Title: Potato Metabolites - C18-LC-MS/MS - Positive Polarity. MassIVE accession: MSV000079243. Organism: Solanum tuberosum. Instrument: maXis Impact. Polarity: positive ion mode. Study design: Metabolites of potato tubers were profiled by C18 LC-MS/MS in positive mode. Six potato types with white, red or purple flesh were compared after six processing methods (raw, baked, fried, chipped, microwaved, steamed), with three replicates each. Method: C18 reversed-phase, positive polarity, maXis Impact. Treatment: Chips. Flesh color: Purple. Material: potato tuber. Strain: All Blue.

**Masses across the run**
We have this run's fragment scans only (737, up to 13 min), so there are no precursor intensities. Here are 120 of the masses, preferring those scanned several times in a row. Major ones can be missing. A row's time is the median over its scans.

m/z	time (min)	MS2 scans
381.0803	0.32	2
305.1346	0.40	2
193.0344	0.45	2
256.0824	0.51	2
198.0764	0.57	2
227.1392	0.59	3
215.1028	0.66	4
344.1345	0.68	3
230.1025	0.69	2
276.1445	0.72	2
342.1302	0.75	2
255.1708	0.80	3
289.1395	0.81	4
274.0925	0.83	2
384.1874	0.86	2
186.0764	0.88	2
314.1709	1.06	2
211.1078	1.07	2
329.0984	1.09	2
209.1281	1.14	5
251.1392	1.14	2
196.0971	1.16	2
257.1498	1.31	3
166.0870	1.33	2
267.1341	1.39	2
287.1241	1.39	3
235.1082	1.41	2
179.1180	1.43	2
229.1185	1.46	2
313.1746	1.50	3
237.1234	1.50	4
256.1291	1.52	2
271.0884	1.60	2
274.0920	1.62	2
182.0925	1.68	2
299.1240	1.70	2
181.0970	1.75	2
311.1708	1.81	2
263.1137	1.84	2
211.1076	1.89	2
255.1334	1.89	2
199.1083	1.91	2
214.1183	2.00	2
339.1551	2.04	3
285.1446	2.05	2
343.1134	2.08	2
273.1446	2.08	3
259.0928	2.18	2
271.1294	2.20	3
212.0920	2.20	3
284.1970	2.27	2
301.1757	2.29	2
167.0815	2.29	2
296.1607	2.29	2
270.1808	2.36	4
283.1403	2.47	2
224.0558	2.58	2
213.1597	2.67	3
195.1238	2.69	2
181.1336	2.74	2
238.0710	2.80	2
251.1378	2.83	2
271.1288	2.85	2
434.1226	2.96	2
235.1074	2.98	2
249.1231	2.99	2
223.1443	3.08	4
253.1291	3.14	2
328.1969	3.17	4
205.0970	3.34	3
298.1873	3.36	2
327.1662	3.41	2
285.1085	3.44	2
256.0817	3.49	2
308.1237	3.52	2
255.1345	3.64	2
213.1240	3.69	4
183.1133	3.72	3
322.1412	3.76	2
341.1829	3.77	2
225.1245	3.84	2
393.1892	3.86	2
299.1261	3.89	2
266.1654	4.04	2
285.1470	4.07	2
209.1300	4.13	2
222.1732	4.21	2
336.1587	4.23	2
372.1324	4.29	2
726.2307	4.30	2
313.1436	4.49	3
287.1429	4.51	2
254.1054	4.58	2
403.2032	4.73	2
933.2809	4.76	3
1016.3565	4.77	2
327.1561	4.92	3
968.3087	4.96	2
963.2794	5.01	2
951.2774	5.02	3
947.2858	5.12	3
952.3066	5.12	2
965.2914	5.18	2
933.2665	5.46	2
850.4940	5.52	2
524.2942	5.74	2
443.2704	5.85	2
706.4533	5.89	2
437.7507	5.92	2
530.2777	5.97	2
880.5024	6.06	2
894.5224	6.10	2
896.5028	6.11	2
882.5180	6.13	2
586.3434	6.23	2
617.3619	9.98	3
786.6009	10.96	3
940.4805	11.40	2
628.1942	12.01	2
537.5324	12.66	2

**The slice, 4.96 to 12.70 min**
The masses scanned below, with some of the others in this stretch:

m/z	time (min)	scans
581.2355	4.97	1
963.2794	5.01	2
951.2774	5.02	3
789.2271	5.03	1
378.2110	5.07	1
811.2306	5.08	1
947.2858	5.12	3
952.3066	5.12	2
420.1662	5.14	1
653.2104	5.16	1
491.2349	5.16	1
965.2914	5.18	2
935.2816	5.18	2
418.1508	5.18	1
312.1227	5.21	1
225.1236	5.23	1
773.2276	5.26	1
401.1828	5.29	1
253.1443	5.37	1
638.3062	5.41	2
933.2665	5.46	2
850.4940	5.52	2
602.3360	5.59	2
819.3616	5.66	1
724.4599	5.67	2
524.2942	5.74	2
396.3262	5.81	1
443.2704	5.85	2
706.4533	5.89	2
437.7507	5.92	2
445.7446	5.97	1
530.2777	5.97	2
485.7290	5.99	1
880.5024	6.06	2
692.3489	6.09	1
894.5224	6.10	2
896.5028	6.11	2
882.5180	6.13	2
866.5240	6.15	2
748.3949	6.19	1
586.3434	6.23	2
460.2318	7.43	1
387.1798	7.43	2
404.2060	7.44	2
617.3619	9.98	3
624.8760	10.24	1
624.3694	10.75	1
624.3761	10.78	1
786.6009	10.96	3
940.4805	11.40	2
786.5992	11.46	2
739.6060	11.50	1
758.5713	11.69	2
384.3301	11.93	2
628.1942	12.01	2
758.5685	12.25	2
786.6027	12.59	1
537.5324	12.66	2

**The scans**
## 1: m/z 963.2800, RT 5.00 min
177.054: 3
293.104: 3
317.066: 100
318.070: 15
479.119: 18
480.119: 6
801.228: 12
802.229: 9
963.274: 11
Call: [M]+ of C44H51O24; a weak lead is COc1cc(C=CC(=O)OC2C(C)OC(OCC3OC(Oc4cc5c(OC6OC(CO)C(O)C(O)C6O)cc(O)cc5[o+]c4-c4cc(O)c(O)c(OC)c4)C(O)C(O)C3O)C(O)C2O)ccc1O or something close to it. Likely class: Flavonoids.
Assigned peaks: m/z 317.066 C16H13O7+; m/z 479.119 C22H23O12+; m/z 963.274 precursor
Candidates for C44H51O24 [M]+, with the chance of each: COc1cc(C=CC(=O)OC2C(C)OC(OCC3OC(Oc4cc5c(OC6OC(CO)C(O)C(O)C6O)cc(O)cc5[o+]c4-c4cc(O)c(O)c(OC)c4)C(O)C(O)C3O)C(O)C2O)ccc1O 33%; COc1ccc(C=CC(=O)OC2C(C)OC(OCC3OC(Oc4cc5c(OC6OC(CO)C(O)C(O)C6O)cc(O)cc5[o+]c4-c4cc(O)c(O)c(OC)c4)C(O)C(O)C3O)C(O)C2O)cc1O 4%; COc1cc(C=CC(=O)OC2C(O)C(C)OC(OC3C(CO)OC(Oc4cc5c(OC6OC(CO)C(O)C(O)C6O)cc(O)cc5[o+]c4-c4cc(O)c(O)c(OC)c4)C(O)C3O)C2O)ccc1O 4%; something else 59%

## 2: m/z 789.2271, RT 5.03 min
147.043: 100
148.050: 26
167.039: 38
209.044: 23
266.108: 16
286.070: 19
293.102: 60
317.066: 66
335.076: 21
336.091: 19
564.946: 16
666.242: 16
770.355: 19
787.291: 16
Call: The ion is C37H41O19+. A better scan would help confirm this.

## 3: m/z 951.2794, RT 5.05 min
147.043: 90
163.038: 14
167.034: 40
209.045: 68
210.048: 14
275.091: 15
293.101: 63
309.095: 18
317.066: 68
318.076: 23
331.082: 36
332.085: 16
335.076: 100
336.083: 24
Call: Ion C43H51O24+, likely [M+H]+ of C43H50O24; structure open. Likely class: Flavonoids.
Assigned peaks: m/z 147.043 C9H7O2+; m/z 163.038 C9H7O3+; m/z 167.034 C8H7O4+; m/z 209.045 C10H9O5+; m/z 275.091 C15H15O5+; m/z 293.101 C15H17O6+; m/z 309.095 C15H17O7+; m/z 317.066 C16H13O7+; m/z 331.082 C17H15O7+; m/z 335.076 C16H15O8+; m/z 336.083 C16H16O8+•

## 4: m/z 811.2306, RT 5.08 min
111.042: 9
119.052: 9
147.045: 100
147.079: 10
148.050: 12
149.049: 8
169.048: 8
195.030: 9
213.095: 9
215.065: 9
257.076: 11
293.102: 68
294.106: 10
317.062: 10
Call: Tentative composition C36H43O21+.
Assigned peaks: m/z 147.045 C9H7O2+; m/z 169.048 C8H9O4+; m/z 195.030 C9H7O5+; m/z 213.095 C7H17O7+; m/z 293.102 C15H17O6+

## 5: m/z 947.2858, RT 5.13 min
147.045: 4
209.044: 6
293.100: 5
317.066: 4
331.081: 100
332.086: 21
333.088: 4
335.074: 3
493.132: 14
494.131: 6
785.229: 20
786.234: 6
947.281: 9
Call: [M]+ of C44H51O23; a weak lead is Malvidin-3-(p-coumaroyl)-rutinoside-5-glucoside, COc1cc(-c2[o+]c3cc(O)cc(OC4OC(CO)C(O)C(O)C4O)c3cc2OC2OC(COC3OC(C)C(OC(=O)C=Cc4ccc(O)cc4)C(O)C3O)C(O)C(O)C2O)cc(OC)c1O or something close to it. Likely class: Flavonoids.
Assigned peaks: m/z 209.044 C10H9O5+; m/z 293.100 C15H17O6+; m/z 317.066 C16H13O7+; m/z 331.081 C17H15O7+; m/z 493.132 C23H25O12+; m/z 785.229 C38H41O18+ (loss of C6H10O5); m/z 947.281 precursor

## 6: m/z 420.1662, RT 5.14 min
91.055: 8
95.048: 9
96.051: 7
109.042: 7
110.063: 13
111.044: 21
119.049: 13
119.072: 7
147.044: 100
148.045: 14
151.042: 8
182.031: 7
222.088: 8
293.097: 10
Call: Tentative composition C21H26NO8+. A better scan would help confirm this.
Assigned peaks: m/z 91.055 C7H7+; m/z 95.048 C6H7O+; m/z 111.044 C6H7O2+; m/z 119.049 C8H7O+; m/z 147.044 C9H7O2+

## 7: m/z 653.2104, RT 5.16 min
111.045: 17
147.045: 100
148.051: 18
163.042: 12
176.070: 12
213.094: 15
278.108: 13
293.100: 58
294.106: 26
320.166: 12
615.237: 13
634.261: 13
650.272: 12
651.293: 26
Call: Tentative composition C30H37O16+.

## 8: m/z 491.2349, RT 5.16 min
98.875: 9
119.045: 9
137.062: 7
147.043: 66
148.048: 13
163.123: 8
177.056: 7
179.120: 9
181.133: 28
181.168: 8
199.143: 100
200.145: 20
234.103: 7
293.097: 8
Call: Tentative composition C25H35N2O8+.
Assigned peaks: m/z 119.045 C3H7N2O3+; m/z 147.043 C9H7O2+; m/z 163.123 C10H15N2+; m/z 181.133 C10H17N2O+; m/z 199.143 C10H19N2O2+; m/z 293.097 C10H17N2O8+ (loss of C15H18)

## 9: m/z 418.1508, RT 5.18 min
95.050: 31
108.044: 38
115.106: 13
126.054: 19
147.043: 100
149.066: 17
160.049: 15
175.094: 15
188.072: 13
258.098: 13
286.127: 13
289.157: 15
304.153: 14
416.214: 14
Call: Tentative composition C21H24NO8+.
Assigned peaks: m/z 95.050 C6H7O+; m/z 108.044 C6H6NO+; m/z 126.054 C6H8NO2+; m/z 147.043 C9H7O2+; m/z 258.098 C11H16NO6+ (loss of C10H8O2); m/z 286.127 C13H20NO6+ (loss of C8H4O2); m/z 304.153 C17H22NO4+ (loss of C4H2O4)

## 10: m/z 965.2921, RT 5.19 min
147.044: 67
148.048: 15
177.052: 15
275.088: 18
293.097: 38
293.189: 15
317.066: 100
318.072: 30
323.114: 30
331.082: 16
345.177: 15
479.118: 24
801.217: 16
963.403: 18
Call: Tentative composition C44H53O24+.
Assigned peaks: m/z 147.044 C9H7O2+; m/z 293.097 C22H13O+; m/z 293.189 C21H25O+; m/z 317.066 C16H13O7+; m/z 318.072 C16H14O7+•; m/z 323.114 C16H19O7+; m/z 331.082 C17H15O7+; m/z 345.177 C13H29O10+; m/z 479.118 C22H23O12+; m/z 801.217 C38H41O19+ (loss of C6H12O5)

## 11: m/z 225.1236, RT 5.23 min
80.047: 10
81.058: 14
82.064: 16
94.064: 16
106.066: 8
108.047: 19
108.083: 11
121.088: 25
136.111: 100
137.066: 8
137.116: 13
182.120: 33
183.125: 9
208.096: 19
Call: Tentative composition C11H17N2O3+. This spectrum alone may not be enough to confirm it.
Assigned peaks: m/z 121.088 C8H11N+•; m/z 136.111 C9H14N+ (loss of C2H3NO3); m/z 208.096 C11H14NO3+ (loss of NH3)

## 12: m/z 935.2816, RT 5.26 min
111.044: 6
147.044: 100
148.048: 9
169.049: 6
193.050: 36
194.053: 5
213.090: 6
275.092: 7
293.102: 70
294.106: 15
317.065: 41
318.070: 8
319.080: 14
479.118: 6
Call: Tentative composition C43H51O23+.
Assigned peaks: m/z 111.044 C6H7O2+; m/z 147.044 C9H7O2+; m/z 169.049 C8H9O4+; m/z 193.050 C10H9O4+; m/z 213.090 C14H13O2+; m/z 275.092 C15H15O5+; m/z 293.102 C15H17O6+; m/z 317.065 C16H13O7+; m/z 319.080 C16H15O7+; m/z 479.118 C22H23O12+

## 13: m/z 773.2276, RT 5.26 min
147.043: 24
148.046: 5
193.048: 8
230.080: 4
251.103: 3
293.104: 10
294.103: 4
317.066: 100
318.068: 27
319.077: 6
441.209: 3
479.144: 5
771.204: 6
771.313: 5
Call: Tentative composition C37H41O18+.
Assigned peaks: m/z 147.043 C9H7O2+; m/z 193.048 C10H9O4+; m/z 293.104 C15H17O6+; m/z 317.066 C16H13O7+

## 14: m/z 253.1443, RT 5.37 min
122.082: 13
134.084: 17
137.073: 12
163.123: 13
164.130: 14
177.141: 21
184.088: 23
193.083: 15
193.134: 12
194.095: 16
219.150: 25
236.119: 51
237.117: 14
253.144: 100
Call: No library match. Formula: undetermined. Losses from the precursor: NH3 to 236.119.

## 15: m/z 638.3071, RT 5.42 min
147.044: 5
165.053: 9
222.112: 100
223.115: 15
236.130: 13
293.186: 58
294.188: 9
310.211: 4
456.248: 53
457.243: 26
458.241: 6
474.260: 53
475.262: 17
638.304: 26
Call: Tentatively O=C(CCc1ccc(O)c(O)c1)NCCCCN(CCCNC(=O)CCc1ccc(O)c(O)c1)C(=O)CCc1ccc(O)c(O)c1 (C34H43N3O9, [M+H]+). Likely class: Phenols.
Assigned peaks: m/z 147.044 C9H7O2+; m/z 222.112 C12H16NO3+; m/z 236.130 C13H18NO3+; m/z 293.186 C16H25N2O3+; m/z 456.248 C25H34N3O5+ (loss of C9H10O4); m/z 457.243 C23H37O9+ (loss of C11H7N3); m/z 458.241 C28H32N3O3+ (loss of C6H12O6); m/z 474.260 C25H36N3O6+ (loss of C9H8O3); m/z 638.304 precursor
Candidates for C34H43N3O9 [M+H]+, with the chance of each: O=C(CCc1ccc(O)c(O)c1)NCCCCN(CCCNC(=O)CCc1ccc(O)c(O)c1)C(=O)CCc1ccc(O)c(O)c1 58%; something else 42%

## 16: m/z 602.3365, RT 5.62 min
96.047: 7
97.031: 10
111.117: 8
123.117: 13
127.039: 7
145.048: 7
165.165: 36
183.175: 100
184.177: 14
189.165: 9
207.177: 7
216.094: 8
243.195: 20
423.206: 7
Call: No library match. Formula: undetermined. Small ions: 123.117 C9H15+, 111.117 C8H15+.

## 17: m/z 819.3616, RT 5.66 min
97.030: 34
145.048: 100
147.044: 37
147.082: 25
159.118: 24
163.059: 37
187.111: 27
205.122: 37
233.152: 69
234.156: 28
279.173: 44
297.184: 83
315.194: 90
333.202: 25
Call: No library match. Formula: undetermined. Small ions: 159.118 C12H15+, 97.030 C5H5O2+.

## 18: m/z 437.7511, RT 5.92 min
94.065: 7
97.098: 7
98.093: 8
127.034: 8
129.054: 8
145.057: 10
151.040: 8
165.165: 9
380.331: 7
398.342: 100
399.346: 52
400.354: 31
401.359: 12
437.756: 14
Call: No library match. Formula: undetermined. Small ions: 94.065 C6H8N+.

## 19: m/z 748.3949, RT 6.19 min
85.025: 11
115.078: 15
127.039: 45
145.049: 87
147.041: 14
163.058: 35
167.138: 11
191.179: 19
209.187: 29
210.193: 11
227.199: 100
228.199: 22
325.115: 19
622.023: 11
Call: Tentative composition C32H62NO18+. Another ion of the same compound would help confirm this.

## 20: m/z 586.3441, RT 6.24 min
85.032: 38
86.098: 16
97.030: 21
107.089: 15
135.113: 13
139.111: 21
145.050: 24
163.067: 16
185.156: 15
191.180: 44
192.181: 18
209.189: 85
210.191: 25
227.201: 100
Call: Tentative composition C26H52NO13+.
Assigned peaks: m/z 139.111 C9H15O+; m/z 145.050 C6H9O4+; m/z 191.180 C14H23+; m/z 209.189 C14H25O+; m/z 227.201 C14H27O2+

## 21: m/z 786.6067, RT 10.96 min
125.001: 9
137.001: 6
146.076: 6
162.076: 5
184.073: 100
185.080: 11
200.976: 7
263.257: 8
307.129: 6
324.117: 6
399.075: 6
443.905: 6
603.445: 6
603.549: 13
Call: Tentative composition C44H85NO8P+. A better scan would help confirm this.
Assigned peaks: m/z 137.001 C3H6O4P+; m/z 162.076 C6H12NO4+; m/z 184.073 C5H15NO4P+; m/z 185.080 C9H13O4+; m/z 307.129 C13H24O6P+

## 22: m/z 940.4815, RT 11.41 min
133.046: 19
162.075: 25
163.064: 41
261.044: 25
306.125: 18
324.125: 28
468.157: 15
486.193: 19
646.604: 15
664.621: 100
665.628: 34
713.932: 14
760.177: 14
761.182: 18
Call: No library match. Formula: undetermined.

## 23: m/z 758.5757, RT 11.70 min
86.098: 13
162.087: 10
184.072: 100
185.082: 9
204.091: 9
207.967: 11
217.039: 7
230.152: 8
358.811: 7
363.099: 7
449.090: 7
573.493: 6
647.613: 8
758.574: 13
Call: Lipid PC 34:2 (C42H80NO8P, [M+H]+); chains and positions are not fixed. A better scan would help confirm this.
Assigned peaks: m/z 86.098 C5H12N+; m/z 184.072 C5H15NO4P+; m/z 185.082 C9H13O4+; m/z 230.152 C15H20NO+; m/z 758.574 precursor

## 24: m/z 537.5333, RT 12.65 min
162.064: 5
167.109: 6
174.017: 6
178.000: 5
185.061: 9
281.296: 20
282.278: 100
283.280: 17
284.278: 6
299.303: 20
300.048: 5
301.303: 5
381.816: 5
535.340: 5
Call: [M+H]+ of C34H68N2O2; a weak lead is N-[2-(hexadecanoylamino)ethyl]hexadecanamide, CCCCCCCCCCCCCCCC(=O)NCCNC(=O)CCCCCCCCCCCCCCC or something close to it. A better scan would help confirm this.
Assigned peaks: m/z 281.296 C18H37N2+; m/z 282.278 C18H36NO+; m/z 299.303 C18H39N2O+

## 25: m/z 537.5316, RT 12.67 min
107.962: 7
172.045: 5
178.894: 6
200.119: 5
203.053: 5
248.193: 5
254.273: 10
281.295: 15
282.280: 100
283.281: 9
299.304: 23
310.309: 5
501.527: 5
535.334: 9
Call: [M+H]+ of C34H68N2O2; a weak lead is N-[2-(hexadecanoylamino)ethyl]hexadecanamide, CCCCCCCCCCCCCCCC(=O)NCCNC(=O)CCCCCCCCCCCCCCC or something close to it. Likely class: Fatty Acyls.
Assigned peaks: m/z 281.295 C18H37N2+; m/z 282.280 C18H36NO+; m/z 299.304 C18H39N2O+; m/z 310.309 C20H40NO+

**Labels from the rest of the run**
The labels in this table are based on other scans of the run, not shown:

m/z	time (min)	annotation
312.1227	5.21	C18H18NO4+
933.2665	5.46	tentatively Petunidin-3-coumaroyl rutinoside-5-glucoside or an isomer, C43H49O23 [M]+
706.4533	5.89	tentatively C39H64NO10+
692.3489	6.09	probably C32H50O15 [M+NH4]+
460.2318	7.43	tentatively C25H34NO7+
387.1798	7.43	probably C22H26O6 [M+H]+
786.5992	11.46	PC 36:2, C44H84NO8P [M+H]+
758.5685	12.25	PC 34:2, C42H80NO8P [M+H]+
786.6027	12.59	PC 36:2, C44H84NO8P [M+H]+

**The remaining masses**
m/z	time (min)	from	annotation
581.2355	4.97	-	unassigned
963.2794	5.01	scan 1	tentatively COc1cc(C=CC(=O)OC2C(C)OC(OCC3OC(Oc4cc5c(OC6OC(CO)C(O)C(O)C6O)cc(O)cc5[o+]c4-c4cc(O)c(O)c(OC)c4)C(O)C(O)C3O)C(O)C2O)ccc1O or an isomer, C44H51O24 [M]+
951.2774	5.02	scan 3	probably C43H50O24 [M+H]+
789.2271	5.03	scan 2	probably C37H41O19+
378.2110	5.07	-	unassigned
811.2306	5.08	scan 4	tentatively C36H43O21+
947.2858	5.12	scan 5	tentatively Malvidin-3-(p-coumaroyl)-rutinoside-5-glucoside or an isomer, C44H51O23 [M]+
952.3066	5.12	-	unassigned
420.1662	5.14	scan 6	tentatively C21H26NO8+
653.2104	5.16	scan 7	tentatively C30H37O16+
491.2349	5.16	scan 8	tentatively C25H35N2O8+
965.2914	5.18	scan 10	tentatively C44H53O24+
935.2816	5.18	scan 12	tentatively C43H51O23+
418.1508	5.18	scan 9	tentatively C21H24NO8+
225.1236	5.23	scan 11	tentatively C11H17N2O3+
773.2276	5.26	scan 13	tentatively C37H41O18+
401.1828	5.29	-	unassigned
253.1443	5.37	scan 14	unassigned
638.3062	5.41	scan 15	tentatively O=C(CCc1ccc(O)c(O)c1)NCCCCN(CCCNC(=O)CCc1ccc(O)c(O)c1)C(=O)CCc1ccc(O)c(O)c1, C34H43N3O9 [M+H]+
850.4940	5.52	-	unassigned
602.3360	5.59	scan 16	unassigned
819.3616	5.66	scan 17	unassigned
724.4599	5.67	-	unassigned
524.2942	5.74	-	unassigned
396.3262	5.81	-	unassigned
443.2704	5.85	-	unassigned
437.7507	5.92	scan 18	unassigned
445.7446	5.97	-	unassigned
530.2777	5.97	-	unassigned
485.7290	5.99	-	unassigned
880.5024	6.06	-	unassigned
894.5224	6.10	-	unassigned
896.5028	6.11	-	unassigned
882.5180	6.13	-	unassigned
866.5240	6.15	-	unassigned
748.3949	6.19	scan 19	tentatively C32H62NO18+
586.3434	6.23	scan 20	tentatively C26H52NO13+
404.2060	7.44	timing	probably [M+NH4]+ of the molecule that gives 387.1798 (C22H26O6)
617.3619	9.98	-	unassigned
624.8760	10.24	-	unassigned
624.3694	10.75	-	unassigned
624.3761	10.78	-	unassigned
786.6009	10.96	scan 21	tentatively C44H85NO8P+
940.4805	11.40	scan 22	unassigned
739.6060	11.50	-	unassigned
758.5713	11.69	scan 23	likely PC 34:2, C42H80NO8P [M+H]+
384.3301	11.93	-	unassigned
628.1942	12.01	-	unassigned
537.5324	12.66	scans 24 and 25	tentatively N-[2-(hexadecanoylamino)ethyl]hexadecanamide or an isomer, C34H68N2O2 [M+H]+, usually a lab contaminant

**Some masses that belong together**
- At 7.43 min, 2 masses probably come from one molecule, C22H26O6: 387.1798 [M+H]+ and 404.2060 [M+NH4]+.